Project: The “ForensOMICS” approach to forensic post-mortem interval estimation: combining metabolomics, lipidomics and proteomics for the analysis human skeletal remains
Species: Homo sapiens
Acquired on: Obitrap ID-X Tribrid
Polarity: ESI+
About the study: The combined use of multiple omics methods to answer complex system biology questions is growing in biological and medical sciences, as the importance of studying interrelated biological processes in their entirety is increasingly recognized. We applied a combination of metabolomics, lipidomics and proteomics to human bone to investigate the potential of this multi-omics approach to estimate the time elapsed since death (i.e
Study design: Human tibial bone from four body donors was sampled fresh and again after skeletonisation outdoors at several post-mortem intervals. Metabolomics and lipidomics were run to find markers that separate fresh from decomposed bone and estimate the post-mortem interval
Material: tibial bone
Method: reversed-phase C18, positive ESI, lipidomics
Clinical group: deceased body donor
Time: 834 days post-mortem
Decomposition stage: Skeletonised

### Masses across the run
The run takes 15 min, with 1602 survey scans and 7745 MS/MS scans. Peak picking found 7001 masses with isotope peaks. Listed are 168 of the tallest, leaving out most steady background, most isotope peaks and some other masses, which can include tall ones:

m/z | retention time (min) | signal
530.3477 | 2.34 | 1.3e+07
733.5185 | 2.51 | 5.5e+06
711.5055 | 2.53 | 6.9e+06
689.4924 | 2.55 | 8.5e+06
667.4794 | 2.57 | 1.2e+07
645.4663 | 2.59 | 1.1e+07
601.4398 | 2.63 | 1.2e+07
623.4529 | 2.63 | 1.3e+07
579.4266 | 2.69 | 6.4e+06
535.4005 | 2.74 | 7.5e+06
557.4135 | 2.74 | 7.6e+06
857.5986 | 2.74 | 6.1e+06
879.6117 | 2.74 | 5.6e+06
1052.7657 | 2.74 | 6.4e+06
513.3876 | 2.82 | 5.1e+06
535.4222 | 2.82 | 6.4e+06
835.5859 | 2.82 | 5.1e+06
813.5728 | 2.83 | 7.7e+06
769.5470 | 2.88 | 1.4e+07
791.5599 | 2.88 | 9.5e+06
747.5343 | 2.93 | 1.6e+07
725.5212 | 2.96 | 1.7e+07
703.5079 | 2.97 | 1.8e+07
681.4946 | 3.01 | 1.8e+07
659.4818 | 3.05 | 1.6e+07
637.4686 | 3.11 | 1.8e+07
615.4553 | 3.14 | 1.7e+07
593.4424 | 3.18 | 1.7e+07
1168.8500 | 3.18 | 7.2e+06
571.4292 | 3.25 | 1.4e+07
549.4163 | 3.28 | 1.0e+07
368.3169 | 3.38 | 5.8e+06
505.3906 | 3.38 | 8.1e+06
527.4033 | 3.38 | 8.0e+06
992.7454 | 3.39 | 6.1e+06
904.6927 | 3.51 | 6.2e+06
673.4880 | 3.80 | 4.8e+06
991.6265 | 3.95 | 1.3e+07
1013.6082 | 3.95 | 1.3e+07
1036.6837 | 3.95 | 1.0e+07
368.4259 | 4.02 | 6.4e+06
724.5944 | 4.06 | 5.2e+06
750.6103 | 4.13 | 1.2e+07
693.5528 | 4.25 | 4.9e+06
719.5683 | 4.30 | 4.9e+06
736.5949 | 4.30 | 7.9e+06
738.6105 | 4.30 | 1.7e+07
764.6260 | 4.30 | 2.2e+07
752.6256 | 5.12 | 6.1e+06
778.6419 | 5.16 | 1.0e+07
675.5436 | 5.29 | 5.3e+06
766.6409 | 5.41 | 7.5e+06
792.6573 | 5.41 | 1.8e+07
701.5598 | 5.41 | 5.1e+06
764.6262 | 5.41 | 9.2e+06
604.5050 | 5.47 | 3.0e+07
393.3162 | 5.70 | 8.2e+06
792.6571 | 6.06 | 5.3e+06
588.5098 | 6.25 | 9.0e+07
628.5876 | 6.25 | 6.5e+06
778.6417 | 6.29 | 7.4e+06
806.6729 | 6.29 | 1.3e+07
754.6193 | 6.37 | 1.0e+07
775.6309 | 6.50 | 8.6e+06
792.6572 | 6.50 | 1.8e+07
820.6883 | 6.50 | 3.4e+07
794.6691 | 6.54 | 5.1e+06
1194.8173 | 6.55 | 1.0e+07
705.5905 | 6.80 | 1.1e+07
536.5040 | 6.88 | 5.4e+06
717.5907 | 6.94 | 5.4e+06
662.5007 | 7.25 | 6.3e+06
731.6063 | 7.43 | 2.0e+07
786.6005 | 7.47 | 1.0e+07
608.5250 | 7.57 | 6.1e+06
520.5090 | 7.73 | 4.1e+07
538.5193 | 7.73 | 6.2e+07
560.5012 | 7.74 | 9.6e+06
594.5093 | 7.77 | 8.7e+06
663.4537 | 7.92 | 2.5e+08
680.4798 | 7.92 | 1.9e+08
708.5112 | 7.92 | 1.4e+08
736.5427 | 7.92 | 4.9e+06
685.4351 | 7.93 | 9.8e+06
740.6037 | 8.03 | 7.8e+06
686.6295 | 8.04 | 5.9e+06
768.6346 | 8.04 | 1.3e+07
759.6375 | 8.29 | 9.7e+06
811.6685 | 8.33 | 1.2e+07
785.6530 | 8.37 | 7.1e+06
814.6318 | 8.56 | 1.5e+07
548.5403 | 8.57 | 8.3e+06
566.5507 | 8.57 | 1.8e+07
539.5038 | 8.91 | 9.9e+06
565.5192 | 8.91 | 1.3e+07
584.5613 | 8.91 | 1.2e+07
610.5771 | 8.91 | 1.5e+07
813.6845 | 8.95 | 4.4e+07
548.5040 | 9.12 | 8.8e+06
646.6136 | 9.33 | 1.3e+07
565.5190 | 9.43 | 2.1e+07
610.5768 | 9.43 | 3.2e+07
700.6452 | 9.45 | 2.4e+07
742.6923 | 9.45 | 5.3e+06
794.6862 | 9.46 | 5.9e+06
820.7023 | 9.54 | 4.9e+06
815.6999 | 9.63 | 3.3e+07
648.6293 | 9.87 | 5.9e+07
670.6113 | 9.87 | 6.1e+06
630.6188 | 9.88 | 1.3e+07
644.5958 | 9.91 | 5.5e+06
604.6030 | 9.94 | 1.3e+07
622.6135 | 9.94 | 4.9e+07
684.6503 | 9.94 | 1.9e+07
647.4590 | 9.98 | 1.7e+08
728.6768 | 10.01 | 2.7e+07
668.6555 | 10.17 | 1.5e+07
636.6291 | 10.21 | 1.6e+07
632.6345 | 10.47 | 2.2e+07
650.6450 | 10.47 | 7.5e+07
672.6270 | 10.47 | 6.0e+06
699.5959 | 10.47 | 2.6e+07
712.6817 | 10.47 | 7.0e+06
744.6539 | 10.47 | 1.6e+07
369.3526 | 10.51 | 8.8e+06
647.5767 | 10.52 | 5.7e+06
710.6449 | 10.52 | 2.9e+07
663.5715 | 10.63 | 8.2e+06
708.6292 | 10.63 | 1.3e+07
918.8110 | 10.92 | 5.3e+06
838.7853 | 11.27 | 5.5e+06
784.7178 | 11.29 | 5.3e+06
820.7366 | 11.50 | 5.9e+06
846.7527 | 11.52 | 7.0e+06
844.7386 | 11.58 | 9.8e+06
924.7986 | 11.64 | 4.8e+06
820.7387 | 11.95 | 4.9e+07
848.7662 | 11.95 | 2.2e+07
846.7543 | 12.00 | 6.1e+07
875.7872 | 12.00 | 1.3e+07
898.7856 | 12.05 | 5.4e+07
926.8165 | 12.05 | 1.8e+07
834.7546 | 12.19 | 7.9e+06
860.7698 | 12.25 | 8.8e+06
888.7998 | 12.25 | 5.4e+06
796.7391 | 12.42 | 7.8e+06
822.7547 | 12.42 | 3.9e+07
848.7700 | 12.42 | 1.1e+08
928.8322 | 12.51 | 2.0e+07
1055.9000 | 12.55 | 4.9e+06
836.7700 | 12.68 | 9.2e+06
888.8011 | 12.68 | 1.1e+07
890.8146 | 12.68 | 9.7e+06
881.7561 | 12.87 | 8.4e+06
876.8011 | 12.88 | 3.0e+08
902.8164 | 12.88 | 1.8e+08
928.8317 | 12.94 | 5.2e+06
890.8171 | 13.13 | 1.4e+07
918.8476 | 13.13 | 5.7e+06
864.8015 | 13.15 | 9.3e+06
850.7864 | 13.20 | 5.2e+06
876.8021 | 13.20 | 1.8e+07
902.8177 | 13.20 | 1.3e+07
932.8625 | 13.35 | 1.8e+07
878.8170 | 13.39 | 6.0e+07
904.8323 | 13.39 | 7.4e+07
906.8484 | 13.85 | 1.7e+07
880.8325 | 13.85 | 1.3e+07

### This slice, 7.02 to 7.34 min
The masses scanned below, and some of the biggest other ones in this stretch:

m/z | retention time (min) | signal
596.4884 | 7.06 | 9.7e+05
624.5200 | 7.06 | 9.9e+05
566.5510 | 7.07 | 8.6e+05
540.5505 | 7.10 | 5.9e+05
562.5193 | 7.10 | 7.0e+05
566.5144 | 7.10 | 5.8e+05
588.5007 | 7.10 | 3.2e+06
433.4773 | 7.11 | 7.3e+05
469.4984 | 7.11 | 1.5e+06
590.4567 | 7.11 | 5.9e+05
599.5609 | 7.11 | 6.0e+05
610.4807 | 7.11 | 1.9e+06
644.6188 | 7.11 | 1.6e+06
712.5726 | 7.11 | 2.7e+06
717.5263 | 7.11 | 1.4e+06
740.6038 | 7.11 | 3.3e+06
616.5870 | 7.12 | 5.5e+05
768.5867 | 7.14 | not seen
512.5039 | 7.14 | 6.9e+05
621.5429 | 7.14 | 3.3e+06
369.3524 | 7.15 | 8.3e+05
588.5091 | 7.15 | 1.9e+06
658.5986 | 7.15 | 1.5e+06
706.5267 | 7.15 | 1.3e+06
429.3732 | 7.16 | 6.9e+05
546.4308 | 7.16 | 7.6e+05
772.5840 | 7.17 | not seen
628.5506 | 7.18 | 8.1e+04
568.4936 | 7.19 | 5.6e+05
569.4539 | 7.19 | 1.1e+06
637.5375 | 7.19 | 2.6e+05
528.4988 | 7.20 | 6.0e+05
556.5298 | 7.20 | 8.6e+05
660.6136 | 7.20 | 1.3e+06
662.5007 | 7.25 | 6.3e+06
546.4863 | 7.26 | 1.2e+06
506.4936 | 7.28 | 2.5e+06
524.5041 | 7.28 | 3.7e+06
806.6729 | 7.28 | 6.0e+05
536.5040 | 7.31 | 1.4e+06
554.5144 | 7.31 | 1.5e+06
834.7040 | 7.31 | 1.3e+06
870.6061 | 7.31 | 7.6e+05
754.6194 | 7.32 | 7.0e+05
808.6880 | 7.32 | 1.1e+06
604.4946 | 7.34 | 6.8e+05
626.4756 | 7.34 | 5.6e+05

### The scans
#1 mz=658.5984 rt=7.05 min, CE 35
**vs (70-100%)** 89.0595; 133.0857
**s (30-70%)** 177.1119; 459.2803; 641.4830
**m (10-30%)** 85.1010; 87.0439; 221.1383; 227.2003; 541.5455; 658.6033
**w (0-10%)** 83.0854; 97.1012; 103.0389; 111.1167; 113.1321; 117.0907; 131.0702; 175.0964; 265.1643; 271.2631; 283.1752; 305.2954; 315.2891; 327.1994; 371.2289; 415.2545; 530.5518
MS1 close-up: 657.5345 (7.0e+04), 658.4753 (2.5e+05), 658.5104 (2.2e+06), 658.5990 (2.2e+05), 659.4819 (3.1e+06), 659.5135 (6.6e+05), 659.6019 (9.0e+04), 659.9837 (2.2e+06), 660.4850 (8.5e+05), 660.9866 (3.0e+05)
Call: Fragments with one fitting formula: 117.0907 C6H13O2+, 89.0595 C4H9O2+, 87.0439 C4H7O2+, 85.1010 C6H13+. The spectrum may be mixed.

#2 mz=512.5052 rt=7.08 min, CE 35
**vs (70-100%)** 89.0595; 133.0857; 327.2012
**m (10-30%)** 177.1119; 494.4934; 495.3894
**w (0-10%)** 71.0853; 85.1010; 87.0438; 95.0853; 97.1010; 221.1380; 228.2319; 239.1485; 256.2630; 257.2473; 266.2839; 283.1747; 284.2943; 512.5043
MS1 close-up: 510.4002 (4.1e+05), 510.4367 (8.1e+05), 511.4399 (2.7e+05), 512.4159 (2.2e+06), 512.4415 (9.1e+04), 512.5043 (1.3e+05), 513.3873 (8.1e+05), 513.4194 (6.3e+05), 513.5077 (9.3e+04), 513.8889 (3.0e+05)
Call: Composition C32H66NO3+; not identified further. Likely class: Sphingolipids. The spectrum may be mixed.
Assigned peaks:
  71.0853 = C5H11+
  85.1010 = C6H13+
  87.0438 = C4H7O2+
  256.2630 = C16H34NO+
  266.2839 = C18H36N+
  494.4934 = C32H64NO2+ (H2O lost)
  512.5043 = C32H66NO3+ (precursor)

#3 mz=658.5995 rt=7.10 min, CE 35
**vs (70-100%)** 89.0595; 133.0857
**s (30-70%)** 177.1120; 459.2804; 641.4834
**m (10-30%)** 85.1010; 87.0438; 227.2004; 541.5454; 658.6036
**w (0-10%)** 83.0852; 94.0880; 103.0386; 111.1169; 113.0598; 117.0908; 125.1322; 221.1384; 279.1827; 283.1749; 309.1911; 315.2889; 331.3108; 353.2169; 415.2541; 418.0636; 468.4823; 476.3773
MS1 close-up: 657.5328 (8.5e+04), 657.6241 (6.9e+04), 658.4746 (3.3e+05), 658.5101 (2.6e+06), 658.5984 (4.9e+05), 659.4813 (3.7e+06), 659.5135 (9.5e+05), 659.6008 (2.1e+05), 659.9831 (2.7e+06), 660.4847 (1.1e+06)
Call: Fragments with one fitting formula: 117.0908 C6H13O2+, 103.0386 C4H7O3+, 89.0595 C4H9O2+, 87.0438 C4H7O2+, 85.1010 C6H13+. The spectrum may be mixed.

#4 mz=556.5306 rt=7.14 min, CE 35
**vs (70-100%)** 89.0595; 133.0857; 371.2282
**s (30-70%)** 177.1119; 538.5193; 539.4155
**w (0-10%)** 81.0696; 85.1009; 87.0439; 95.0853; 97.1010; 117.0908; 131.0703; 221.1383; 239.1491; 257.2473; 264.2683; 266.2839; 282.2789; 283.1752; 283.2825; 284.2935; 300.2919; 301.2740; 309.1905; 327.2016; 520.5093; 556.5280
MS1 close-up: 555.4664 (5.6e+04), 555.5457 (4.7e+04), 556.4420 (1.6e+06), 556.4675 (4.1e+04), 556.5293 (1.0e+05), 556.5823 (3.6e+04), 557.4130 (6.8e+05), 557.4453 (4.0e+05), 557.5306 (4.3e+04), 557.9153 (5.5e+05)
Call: Ion C34H70NO4+, likely [M+H]+ of C34H69NO4; structure open.
Assigned peaks:
  85.1009 = C6H13+
  87.0439 = C4H7O2+
  95.0853 = C7H11+
  264.2683 = C18H34N+
  266.2839 = C18H36N+
  282.2789 = C18H36NO+
  284.2935 = C18H38NO+
  520.5093 = C34H66NO2+ (2 H2O lost)
  538.5193 = C34H68NO3+ (H2O lost)
  556.5280 = C34H70NO4+ (precursor)

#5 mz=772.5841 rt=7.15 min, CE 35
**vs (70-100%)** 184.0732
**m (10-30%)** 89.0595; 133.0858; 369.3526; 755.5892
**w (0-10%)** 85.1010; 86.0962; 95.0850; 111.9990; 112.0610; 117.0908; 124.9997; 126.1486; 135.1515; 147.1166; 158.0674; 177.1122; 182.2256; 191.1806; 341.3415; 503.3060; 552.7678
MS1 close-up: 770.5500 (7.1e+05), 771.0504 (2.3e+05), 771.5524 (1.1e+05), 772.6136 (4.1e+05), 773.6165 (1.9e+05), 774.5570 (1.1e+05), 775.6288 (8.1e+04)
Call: Composition C43H83NO8P+; not identified further. Likely class: Glycerophospholipids.
Assigned peaks:
  86.0962 = C5H12N+
  124.9997 = C2H6O4P+
  184.0732 = C5H15NO4P+
  341.3415 = C22H45O2+
  369.3526 = C27H45+

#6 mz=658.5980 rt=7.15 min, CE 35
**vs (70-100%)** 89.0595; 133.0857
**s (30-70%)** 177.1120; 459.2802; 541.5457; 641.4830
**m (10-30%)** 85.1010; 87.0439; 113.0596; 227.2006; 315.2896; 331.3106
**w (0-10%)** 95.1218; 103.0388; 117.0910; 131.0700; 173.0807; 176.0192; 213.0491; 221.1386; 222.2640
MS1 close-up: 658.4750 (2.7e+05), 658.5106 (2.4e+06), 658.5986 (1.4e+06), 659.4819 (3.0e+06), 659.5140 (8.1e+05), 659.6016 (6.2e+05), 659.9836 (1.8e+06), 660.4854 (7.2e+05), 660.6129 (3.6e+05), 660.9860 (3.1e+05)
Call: Fragments with one fitting formula: 173.0807 C8H13O4+, 131.0700 C6H11O3+, 117.0910 C6H13O2+, 113.0596 C6H9O2+, 103.0388 C4H7O3+, 89.0595 C4H9O2+, 87.0439 C4H7O2+, 85.1010 C6H13+. The spectrum may be mixed.

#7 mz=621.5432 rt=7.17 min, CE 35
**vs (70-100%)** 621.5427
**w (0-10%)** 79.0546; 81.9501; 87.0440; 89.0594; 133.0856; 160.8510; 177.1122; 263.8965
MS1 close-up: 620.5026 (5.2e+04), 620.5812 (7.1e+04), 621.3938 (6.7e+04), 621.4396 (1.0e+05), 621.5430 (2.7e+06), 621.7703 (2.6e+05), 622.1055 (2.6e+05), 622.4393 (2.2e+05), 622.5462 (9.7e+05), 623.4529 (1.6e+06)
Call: Best ion formula, uncertain: C37H74NaO5+.
Assigned peaks:
  79.0546 = C6H7+
  87.0440 = C4H7O2+
  621.5427 = C37H74NaO5+ (precursor)

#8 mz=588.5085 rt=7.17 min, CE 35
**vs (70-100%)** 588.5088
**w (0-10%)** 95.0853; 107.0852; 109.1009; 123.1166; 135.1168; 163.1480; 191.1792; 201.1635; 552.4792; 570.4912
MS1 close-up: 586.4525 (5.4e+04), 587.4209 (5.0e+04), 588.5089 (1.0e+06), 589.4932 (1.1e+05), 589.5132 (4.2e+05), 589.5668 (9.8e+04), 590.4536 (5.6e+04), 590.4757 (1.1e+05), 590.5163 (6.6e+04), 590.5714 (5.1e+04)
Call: Best ion formula, uncertain: C36H66N3O3+. This scan alone may not settle the call.

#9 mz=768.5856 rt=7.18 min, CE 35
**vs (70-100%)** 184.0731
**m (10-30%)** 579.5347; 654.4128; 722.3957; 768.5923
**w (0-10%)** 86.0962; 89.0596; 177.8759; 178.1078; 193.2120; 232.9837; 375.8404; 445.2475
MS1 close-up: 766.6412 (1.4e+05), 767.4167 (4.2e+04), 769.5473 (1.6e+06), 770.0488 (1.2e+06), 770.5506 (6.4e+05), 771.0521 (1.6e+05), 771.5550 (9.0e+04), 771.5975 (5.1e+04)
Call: Ion C44H83NO7P+, likely [M+H]+ of C44H82NO7P; structure open.
Assigned peaks:
  86.0962 = C5H12N+
  178.1078 = C7H16NO4+
  184.0731 = C5H15NO4P+
  232.9837 = C7H6O7P+
  579.5347 = C37H71O4+ (C7H12NO3P lost)
  768.5923 = C44H83NO7P+ (precursor)

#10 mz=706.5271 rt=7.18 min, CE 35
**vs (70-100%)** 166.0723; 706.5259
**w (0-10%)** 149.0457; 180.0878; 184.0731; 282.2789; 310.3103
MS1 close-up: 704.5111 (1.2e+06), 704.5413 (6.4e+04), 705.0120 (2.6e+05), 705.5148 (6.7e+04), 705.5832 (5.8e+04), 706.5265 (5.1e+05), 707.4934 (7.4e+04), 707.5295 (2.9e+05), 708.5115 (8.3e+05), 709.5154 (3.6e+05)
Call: Fragments with one fitting formula: 166.0723 C6H8N5O+, 149.0457 C6H5N4O+.

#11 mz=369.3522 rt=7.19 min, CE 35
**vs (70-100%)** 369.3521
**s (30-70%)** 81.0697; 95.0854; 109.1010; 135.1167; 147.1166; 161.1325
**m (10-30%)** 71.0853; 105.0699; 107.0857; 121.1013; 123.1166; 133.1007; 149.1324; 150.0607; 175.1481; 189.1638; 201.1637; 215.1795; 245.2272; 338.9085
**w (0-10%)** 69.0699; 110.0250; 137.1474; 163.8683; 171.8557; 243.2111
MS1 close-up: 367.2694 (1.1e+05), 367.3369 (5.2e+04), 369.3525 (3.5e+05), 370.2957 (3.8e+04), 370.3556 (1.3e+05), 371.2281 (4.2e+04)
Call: Composition C27H45+; not identified further.
Assigned peaks:
  69.0699 = C5H9+
  71.0853 = C5H11+
  81.0697 = C6H9+
  95.0854 = C7H11+
  105.0699 = C8H9+
  107.0857 = C8H11+
  109.1010 = C8H13+
  121.1013 = C9H13+
  123.1166 = C9H15+
  135.1167 = C10H15+
  147.1166 = C11H15+
  149.1324 = C11H17+
  161.1325 = C12H17+
  175.1481 = C13H19+ (C14H26 lost)
  189.1638 = C14H21+ (C13H24 lost)
  201.1637 = C15H21+ (C12H24 lost)
  215.1795 = C16H23+ (C11H22 lost)
  243.2111 = C18H27+ (C9H18 lost)
  369.3521 = C27H45+ (precursor)

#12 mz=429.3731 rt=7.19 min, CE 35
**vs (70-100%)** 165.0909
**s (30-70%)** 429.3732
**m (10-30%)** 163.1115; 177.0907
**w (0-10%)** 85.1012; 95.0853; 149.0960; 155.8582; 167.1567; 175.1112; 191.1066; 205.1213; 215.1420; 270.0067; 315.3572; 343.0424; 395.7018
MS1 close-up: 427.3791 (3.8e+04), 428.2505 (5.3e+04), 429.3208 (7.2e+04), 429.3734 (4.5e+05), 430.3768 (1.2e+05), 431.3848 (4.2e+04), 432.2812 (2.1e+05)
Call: Composition C29H49O2+; not identified further.
Assigned peaks:
  85.1012 = C6H13+
  95.0853 = C7H11+
  149.0960 = C10H13O+
  163.1115 = C11H15O+
  165.0909 = C10H13O2+
  175.1112 = C12H15O+
  177.0907 = C11H13O2+
  191.1066 = C12H15O2+
  205.1213 = C13H17O2+
  215.1420 = C15H19O+
  429.3732 = C29H49O2+ (precursor)

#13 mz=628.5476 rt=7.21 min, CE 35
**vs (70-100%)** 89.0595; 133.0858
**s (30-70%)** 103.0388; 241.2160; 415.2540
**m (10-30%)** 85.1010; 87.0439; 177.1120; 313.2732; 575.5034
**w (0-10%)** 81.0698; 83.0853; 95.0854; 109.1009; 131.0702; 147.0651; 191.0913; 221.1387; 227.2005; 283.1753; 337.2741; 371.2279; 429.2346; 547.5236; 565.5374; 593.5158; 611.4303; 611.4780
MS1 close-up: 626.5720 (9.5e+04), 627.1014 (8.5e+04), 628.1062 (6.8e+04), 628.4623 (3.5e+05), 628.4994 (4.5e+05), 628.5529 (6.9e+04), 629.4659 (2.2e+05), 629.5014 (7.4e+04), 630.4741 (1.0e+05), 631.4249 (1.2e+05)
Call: Fragments with one fitting formula: 147.0651 C6H11O4+, 131.0702 C6H11O3+, 109.1009 C8H13+, 103.0388 C4H7O3+, 95.0854 C7H11+, 89.0595 C4H9O2+, 87.0439 C4H7O2+, 85.1010 C6H13+, 83.0853 C6H11+, 81.0698 C6H9+. The spectrum may be mixed.

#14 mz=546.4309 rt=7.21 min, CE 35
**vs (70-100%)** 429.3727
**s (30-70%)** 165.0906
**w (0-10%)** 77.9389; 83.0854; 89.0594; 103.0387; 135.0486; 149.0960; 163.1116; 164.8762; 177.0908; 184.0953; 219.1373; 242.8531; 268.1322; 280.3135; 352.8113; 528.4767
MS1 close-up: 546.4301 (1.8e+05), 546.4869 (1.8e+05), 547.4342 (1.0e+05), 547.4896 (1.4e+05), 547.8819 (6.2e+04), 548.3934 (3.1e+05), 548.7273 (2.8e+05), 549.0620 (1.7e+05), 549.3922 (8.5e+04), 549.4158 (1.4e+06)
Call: Best ion formula, uncertain: C37H56NO2+.
Assigned peaks:
  163.1116 = C11H15O+
  165.0906 = C10H13O2+
  429.3727 = C29H49O2+ (C8H7N lost)

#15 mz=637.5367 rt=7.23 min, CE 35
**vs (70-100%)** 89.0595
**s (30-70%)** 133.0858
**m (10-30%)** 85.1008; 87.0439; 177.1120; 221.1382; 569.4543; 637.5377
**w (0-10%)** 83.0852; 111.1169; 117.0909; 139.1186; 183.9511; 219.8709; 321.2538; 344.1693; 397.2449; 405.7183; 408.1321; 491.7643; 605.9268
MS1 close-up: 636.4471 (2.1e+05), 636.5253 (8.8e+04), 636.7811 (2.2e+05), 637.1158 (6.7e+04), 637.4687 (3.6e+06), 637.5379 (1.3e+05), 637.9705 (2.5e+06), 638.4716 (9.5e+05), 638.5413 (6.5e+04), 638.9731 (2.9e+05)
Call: Ranked ion formulas (unconfirmed): C34H73N2O8+ 0.27. Fragments with one fitting formula: 117.0909 C6H13O2+, 111.1169 C8H15+, 89.0595 C4H9O2+, 87.0439 C4H7O2+, 85.1008 C6H13+, 83.0852 C6H11+. The spectrum may be mixed.

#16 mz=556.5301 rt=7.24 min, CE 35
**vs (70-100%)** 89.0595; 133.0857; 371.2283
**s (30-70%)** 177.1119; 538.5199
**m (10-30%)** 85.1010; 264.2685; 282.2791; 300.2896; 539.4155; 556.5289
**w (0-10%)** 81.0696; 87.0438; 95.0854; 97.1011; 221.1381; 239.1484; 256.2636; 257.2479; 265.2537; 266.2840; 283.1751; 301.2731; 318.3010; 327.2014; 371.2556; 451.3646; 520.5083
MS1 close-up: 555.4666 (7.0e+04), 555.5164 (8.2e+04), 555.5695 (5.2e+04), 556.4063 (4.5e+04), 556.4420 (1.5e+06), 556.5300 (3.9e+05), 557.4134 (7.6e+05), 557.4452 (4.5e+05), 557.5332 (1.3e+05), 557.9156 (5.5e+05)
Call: Ion C34H70NO4+, likely [M+H]+ of C34H69NO4; structure open.
Assigned peaks:
  85.1010 = C6H13+
  87.0438 = C4H7O2+
  256.2636 = C16H34NO+
  264.2685 = C18H34N+
  282.2791 = C18H36NO+
  300.2896 = C18H38NO2+
  520.5083 = C34H66NO2+ (2 H2O lost)
  538.5199 = C34H68NO3+ (H2O lost)
  556.5289 = C34H70NO4+ (precursor)

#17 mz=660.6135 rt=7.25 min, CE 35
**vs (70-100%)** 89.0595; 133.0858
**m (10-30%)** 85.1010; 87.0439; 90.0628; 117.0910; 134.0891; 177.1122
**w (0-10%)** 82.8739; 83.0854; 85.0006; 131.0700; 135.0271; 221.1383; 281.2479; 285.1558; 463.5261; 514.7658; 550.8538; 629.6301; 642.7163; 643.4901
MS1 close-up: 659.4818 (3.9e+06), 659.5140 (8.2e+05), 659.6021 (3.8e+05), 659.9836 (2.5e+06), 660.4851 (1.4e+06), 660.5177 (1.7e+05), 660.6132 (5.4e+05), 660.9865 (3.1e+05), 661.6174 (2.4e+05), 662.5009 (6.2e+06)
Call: Fragments with one fitting formula: 131.0700 C6H11O3+, 117.0910 C6H13O2+, 89.0595 C4H9O2+, 87.0439 C4H7O2+, 85.1010 C6H13+. The spectrum may be mixed.

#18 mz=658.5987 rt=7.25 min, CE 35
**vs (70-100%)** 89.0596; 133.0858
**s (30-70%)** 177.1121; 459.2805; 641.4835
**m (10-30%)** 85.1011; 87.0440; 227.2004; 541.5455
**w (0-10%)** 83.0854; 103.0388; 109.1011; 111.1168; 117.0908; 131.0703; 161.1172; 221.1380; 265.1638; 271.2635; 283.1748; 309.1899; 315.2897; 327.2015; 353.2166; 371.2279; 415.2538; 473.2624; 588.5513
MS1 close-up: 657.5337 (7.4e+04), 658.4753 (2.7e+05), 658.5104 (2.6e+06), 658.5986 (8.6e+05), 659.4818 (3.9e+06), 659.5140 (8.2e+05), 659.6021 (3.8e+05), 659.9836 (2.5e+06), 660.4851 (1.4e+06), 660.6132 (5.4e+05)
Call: Fragments with one fitting formula: 131.0703 C6H11O3+, 117.0908 C6H13O2+, 103.0388 C4H7O3+, 89.0596 C4H9O2+, 87.0440 C4H7O2+, 85.1011 C6H13+. The spectrum may be mixed.

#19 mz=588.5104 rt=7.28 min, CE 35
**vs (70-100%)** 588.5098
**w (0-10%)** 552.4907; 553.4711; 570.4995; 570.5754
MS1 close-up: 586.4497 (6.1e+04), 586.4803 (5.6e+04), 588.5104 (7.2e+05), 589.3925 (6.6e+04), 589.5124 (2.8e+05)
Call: Best ion formula, uncertain: C36H66N3O3+. This scan alone may not settle the call.
Assigned peaks:
  553.4711 = C36H61N2O2+ (H2O + NH3 lost)
  570.4995 = C36H64N3O2+ (H2O lost)
  588.5098 = C36H66N3O3+ (precursor)

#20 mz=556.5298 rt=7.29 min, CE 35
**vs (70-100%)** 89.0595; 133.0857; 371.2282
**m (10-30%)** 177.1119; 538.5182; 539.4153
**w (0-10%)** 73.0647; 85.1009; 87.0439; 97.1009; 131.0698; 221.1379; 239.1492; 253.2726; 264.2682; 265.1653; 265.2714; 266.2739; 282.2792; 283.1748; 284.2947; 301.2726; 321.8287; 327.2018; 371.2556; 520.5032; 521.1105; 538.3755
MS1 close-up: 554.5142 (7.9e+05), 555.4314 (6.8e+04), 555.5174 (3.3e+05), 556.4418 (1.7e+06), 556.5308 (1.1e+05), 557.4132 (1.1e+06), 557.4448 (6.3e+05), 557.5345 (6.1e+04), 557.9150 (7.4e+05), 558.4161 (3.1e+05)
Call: Best ion formula, uncertain: C34H70NO4+. The spectrum may be mixed.
Assigned peaks:
  85.1009 = C6H13+
  87.0439 = C4H7O2+
  131.0698 = C6H11O3+
  264.2682 = C18H34N+
  284.2947 = C18H38NO+
  538.5182 = C34H68NO3+ (H2O lost)

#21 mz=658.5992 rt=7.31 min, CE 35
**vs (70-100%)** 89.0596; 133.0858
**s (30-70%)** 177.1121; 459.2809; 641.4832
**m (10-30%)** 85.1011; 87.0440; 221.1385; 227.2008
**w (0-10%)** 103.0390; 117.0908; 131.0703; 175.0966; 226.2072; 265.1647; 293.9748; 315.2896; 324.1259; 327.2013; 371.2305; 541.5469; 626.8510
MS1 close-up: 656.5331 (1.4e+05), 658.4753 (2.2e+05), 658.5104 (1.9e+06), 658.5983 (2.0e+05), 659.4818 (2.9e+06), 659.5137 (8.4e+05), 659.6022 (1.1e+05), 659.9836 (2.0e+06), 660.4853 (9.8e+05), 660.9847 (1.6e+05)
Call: Fragments with one fitting formula: 131.0703 C6H11O3+, 117.0908 C6H13O2+, 103.0390 C4H7O3+, 89.0596 C4H9O2+, 87.0440 C4H7O2+, 85.1011 C6H13+. The spectrum may be mixed.

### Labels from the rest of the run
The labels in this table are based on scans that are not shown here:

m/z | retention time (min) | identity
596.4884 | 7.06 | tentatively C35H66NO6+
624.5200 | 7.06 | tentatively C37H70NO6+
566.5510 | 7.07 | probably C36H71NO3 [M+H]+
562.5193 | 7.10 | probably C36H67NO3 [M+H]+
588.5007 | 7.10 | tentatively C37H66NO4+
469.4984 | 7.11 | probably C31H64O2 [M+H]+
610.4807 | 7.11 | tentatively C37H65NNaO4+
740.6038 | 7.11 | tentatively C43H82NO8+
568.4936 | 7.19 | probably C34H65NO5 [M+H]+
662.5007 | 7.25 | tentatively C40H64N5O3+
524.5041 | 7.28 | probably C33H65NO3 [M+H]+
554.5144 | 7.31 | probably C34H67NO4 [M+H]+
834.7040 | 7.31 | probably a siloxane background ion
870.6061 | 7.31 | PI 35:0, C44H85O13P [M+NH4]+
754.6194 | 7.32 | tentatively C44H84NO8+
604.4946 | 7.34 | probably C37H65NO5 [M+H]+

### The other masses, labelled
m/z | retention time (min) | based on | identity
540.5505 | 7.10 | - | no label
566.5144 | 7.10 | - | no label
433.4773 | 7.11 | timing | probably [M+H-2H2O]+ of the molecule that gives 469.4984 (C31H64O2)
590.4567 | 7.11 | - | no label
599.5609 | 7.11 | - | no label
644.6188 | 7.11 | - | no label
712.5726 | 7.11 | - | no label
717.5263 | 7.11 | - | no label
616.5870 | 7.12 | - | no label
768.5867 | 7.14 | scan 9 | probably C44H82NO7P [M+H]+ (not in the survey scan, so doubtful)
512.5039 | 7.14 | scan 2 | C32H66NO3+ (the spectrum may be mixed)
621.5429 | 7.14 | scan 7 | tentatively C37H74NaO5+
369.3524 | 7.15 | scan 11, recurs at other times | C27H45+ (perhaps background, or a peak's tail)
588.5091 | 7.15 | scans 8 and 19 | tentatively C36H66N3O3+
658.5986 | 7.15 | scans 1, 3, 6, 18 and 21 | no label
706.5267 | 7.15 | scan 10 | no label
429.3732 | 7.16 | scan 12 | C29H49O2+
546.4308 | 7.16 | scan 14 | tentatively C37H56NO2+
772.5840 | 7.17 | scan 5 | C43H83NO8P+ (not in the survey scan, so doubtful)
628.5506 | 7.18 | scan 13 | no label
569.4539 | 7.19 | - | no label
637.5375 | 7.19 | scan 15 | no label
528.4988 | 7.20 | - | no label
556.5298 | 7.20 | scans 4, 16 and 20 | probably C34H69NO4 [M+H]+
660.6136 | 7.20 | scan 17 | no label
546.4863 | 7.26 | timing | probably [M+Na]+ of the molecule that gives 524.5041 (C33H65NO3)
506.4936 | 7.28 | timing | probably [M+H-H2O]+ of the molecule that gives 524.5041 (C33H65NO3)
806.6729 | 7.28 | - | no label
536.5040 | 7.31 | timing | probably [M+H-H2O]+ of the molecule that gives 554.5144 (C34H67NO4)
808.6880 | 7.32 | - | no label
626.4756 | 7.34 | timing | probably [M+Na]+ of the molecule that gives 604.4946 (C37H65NO5)

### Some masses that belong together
- At 7.11 min, 2 masses probably come from one molecule, C31H64O2: 469.4984 [M+H]+ and 433.4773 [M+H-2H2O]+.
- At 7.28 min, 3 masses probably come from one molecule, C33H65NO3: 524.5041 [M+H]+, 546.4863 [M+Na]+ and 506.4936 [M+H-H2O]+.
- At 7.31 min, 2 masses probably come from one molecule, C34H67NO4: 554.5144 [M+H]+ and 536.5040 [M+H-H2O]+.
- At 7.34 min, 2 masses probably come from one molecule, C37H65NO5: 604.4946 [M+H]+ and 626.4756 [M+Na]+.